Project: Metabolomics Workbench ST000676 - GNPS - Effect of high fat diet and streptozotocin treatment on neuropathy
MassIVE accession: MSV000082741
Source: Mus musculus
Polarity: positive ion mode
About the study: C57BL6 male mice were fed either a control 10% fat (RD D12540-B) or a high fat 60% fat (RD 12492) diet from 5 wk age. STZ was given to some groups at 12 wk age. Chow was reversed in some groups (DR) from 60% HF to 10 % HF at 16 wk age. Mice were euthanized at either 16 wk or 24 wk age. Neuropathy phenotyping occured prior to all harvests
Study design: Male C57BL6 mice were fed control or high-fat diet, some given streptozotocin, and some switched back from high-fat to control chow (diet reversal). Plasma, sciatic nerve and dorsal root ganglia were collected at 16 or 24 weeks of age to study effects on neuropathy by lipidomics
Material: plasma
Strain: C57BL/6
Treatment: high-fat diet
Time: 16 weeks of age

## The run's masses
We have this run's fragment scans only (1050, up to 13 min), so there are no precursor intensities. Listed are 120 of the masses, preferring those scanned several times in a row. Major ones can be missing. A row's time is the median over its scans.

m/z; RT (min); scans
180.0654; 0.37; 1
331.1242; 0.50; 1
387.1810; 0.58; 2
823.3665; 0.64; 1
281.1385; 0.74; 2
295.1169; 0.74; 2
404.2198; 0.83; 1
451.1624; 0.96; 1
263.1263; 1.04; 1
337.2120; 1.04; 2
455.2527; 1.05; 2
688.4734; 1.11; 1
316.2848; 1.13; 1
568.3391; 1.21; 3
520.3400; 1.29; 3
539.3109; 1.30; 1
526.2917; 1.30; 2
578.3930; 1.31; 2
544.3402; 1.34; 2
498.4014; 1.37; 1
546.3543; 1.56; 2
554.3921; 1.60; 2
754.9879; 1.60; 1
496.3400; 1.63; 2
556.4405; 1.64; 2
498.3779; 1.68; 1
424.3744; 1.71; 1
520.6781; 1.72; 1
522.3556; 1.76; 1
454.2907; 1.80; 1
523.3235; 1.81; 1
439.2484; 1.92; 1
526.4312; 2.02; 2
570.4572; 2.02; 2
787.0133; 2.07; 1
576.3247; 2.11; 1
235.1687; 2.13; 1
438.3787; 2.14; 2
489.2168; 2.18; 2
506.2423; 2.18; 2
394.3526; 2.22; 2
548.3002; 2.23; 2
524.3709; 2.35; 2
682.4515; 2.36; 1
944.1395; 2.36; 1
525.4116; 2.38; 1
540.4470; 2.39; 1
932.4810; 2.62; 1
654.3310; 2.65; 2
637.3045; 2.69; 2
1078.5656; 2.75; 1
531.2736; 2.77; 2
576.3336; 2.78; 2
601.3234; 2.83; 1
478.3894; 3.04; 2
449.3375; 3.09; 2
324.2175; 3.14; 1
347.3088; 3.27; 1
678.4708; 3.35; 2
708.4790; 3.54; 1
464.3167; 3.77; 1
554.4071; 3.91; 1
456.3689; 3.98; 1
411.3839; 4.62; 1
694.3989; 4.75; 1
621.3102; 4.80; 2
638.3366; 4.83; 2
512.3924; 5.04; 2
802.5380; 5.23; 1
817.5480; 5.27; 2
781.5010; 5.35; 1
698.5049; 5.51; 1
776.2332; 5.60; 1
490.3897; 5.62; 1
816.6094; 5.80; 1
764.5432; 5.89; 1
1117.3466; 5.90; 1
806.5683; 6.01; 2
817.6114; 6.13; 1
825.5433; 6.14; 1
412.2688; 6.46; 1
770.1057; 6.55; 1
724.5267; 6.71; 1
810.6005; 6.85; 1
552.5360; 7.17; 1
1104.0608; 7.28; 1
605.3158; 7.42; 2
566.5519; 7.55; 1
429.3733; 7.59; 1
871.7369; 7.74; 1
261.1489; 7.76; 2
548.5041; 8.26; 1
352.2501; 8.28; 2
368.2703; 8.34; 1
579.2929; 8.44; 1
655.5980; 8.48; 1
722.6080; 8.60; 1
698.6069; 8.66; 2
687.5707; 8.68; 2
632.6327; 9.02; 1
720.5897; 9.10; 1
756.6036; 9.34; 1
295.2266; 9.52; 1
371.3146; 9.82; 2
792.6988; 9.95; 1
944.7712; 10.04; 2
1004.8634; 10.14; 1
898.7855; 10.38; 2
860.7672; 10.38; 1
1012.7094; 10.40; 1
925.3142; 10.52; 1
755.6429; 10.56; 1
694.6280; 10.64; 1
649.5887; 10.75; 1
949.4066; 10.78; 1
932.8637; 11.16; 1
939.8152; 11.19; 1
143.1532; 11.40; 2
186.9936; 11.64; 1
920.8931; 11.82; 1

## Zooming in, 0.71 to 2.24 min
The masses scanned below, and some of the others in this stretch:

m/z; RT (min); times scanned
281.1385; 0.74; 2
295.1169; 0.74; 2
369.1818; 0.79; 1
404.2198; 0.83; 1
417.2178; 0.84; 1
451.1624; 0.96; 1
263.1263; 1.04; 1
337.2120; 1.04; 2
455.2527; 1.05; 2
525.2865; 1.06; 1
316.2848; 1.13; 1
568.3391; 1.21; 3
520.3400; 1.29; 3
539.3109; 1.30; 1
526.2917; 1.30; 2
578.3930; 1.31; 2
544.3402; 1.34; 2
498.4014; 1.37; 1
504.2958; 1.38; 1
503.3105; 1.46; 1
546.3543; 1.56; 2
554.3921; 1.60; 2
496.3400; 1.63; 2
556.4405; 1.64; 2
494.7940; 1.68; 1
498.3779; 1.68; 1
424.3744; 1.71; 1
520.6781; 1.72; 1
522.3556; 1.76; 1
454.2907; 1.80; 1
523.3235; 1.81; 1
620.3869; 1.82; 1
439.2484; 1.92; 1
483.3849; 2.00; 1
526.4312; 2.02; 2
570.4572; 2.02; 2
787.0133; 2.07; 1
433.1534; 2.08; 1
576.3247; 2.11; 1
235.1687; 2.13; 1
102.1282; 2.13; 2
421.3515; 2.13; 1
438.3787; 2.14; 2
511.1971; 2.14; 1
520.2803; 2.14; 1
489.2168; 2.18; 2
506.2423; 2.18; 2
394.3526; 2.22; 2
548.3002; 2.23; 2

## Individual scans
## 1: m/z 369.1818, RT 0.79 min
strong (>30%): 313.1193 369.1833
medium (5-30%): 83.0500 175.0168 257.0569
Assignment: Tentative composition C21H25N2O4+. Confidence 0.73.
Annotated peaks:
83.0500: C5H7O+
257.0569: C13H9N2O4+
313.1193: C17H17N2O4+ (loss of C4H8)
369.1833: C21H25N2O4+ (precursor)

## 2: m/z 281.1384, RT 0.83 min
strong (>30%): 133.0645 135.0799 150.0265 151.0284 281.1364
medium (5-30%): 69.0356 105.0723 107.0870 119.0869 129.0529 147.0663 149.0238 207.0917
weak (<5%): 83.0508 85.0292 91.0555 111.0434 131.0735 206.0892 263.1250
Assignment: The ion is C15H21O5+. A better scan would help confirm this. Confidence 0.97.
Annotated peaks:
85.0292: C4H5O2+
91.0555: C7H7+
111.0434: C6H7O2+
133.0645: C9H9O+
135.0799: C9H11O+
147.0663: C6H11O4+
149.0238: C8H5O3+
281.1364: C15H21O5+ (precursor)

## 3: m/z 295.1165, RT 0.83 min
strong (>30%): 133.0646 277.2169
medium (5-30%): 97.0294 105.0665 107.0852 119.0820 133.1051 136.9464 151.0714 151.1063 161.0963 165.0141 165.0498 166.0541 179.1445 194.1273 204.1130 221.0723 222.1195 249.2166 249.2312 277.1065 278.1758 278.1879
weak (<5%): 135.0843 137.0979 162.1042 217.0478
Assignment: Neutral losses: C6H10O5 to 133.0646. By mass alone: 107.0852 C8H11+, 97.0294 C5H5O2+. Formula: undetermined. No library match.

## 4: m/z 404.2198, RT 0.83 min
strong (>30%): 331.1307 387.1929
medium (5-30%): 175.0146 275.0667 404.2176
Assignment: Reads as metal adduct ion. Confidence 0.57.

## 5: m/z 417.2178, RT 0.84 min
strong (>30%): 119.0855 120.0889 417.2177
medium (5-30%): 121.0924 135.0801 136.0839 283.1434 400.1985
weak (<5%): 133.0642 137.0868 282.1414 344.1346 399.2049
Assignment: Tentative formulas, best first: C26H29N2O3+, score 0.71. If right, neutral C26H28N2O3, [M+H]+. Under C26H29N2O3+: assigned product ions: 399.2049 C26H27N2O2+, 283.1434 C17H19N2O2+, 135.0801 C9H11O+, 133.0642 C9H9O+, 119.0855 C9H11+. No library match.

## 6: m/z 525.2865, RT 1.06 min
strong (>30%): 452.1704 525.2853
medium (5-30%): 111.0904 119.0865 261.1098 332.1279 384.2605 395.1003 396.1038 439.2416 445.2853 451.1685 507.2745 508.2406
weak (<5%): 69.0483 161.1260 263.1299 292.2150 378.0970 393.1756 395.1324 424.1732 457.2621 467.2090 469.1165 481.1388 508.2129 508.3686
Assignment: Neutral losses: H2O to 507.2745. By mass alone: 119.0865 C9H11+. Formula: undetermined. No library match.

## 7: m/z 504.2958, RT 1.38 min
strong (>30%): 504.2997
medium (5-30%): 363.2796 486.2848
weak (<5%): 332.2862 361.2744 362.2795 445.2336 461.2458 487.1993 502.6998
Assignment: Neutral losses: H2O to 486.2848, C2H8NO4P to 363.2796. Formula: undetermined. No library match.

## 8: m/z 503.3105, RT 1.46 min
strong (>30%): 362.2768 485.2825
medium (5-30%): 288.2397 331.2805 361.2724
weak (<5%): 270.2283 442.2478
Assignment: Tentative composition C26H48O7P+. This ion alone may not settle the call.

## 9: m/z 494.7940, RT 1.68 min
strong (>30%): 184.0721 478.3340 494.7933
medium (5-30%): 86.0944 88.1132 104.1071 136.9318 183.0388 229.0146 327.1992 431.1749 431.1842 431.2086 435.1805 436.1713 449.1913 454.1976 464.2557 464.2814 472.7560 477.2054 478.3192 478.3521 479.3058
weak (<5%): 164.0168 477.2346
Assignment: By mass alone: 104.1071 C5H14NO+, 88.1132 C5H14N+. Formula: undetermined. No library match.

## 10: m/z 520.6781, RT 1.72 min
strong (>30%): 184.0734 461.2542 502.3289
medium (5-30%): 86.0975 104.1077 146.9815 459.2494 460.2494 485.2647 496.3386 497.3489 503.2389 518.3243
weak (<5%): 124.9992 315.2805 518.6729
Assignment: By mass alone: 104.1077 C5H14NO+, 86.0975 C5H12N+. Formula: undetermined. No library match.

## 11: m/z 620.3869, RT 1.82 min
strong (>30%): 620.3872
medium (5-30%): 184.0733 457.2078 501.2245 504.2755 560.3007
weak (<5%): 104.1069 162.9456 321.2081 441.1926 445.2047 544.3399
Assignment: Tentative composition C31H59NO9P+. Confidence 0.89. Class: Glycerophospholipids.
Annotated peaks:
104.1069: C5H14NO+
184.0733: C5H15NO4P+
321.2081: C19H29O4+
504.2755: C24H43NO8P+
544.3399: C28H51NO7P+ (loss of C3H8O2)
620.3872: C31H59NO9P+ (precursor)

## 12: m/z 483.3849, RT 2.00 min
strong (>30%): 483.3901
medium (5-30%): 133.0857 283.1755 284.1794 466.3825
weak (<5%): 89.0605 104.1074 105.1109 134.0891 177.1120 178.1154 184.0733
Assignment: By mass alone: 104.1074 C5H14NO+, 89.0605 C4H9O2+. Formula: undetermined. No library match.

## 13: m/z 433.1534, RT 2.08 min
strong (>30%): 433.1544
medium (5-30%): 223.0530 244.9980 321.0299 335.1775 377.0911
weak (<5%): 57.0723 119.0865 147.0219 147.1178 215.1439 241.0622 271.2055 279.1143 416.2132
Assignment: Neutral losses: C4H8 to 377.0911, H3PO4 to 335.1775. By mass alone: 147.1178 C11H15+. Tentative formulas, best first: C24H27NaO4P+, score 0.09. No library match.

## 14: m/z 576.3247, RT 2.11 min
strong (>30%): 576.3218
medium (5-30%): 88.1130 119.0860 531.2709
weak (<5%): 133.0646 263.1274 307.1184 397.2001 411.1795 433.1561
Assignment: By mass alone: 119.0860 C9H11+, 88.1130 C5H14N+. Formula: undetermined. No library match.

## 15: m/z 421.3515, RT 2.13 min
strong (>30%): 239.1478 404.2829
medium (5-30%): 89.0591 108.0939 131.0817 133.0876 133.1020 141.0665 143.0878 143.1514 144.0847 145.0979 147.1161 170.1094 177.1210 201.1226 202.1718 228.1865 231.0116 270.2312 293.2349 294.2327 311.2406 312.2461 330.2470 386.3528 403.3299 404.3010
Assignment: By mass alone: 133.1020 C10H13+, 89.0591 C4H9O2+. Formula: undetermined. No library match.

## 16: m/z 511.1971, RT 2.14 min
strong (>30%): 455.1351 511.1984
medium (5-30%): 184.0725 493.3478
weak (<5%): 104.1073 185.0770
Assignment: Neutral losses: C4H8 to 455.1351. By mass alone: 104.1073 C5H14NO+. Formula: undetermined. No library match.

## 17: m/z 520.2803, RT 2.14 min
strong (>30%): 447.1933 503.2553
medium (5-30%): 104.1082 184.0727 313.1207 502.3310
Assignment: Neutral losses: NH3 to 503.2553. Tentative formulas, best first: C30H38N3O5+, score 0.59; C25H43N3NaO5S+, score 0.11. Under C30H38N3O5+: assigned ions: 503.2553 C30H35N2O5+, 447.1933 C26H27N2O5+, 104.1082 C5H14NO+. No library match.

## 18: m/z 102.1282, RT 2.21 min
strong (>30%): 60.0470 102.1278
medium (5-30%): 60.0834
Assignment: Tentative composition C6H16N+.

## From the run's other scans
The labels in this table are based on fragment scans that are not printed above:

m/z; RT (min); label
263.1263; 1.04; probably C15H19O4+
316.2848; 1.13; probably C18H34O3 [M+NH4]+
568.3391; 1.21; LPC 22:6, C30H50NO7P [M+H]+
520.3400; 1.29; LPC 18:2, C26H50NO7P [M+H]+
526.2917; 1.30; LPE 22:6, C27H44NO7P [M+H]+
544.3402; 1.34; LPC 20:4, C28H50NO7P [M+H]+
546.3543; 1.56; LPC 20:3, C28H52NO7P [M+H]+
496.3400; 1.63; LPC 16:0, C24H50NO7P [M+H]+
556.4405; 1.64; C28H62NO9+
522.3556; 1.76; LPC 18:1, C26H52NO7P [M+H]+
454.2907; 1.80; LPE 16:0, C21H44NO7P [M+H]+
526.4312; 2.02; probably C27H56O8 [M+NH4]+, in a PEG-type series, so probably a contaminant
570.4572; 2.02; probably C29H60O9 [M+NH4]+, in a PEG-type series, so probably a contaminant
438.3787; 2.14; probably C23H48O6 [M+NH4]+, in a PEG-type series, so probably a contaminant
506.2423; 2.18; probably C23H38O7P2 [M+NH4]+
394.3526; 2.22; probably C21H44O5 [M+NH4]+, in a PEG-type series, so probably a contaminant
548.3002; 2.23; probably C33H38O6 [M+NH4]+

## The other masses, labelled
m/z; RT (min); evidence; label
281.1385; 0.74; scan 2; probably C15H21O5+
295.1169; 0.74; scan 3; unlabelled
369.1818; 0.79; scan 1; tentatively C21H25N2O4+
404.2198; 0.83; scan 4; probably a metal adduct ion
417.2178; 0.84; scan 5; unlabelled
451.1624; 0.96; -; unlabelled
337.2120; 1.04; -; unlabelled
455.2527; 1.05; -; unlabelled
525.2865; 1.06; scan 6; unlabelled
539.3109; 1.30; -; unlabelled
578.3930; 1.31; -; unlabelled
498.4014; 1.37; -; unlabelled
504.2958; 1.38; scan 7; unlabelled
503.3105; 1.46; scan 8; tentatively C26H48O7P+
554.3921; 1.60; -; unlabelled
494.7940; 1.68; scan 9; unlabelled
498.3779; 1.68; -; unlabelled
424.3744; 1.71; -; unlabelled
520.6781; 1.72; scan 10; unlabelled
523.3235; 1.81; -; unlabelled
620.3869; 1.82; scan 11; tentatively C31H59NO9P+
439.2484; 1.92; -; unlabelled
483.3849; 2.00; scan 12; unlabelled
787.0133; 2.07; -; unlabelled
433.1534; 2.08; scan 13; unlabelled
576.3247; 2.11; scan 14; unlabelled
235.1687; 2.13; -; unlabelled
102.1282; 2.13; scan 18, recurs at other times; tentatively C6H16N+ (perhaps background, or a peak's tail)
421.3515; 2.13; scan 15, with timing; probably [M+H]+ of the molecule that gives 438.3787 (C23H48O6), in a PEG-type series, so probably a contaminant
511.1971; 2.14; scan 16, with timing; probably [M+Na]+ of the molecule that gives 506.2423 (C23H38O7P2)
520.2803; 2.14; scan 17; unlabelled
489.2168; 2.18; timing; probably [M+H]+ of the molecule that gives 506.2423 (C23H38O7P2)

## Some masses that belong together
- At 2.14 min, 2 masses probably come from one molecule, C23H48O6, in a PEG-type series, so probably a contaminant: 438.3787 [M+NH4]+ and 421.3515 [M+H]+.
- At 2.18 min, 3 masses probably come from one molecule, C23H38O7P2: 506.2423 [M+NH4]+, 489.2168 [M+H]+ and 511.1971 [M+Na]+.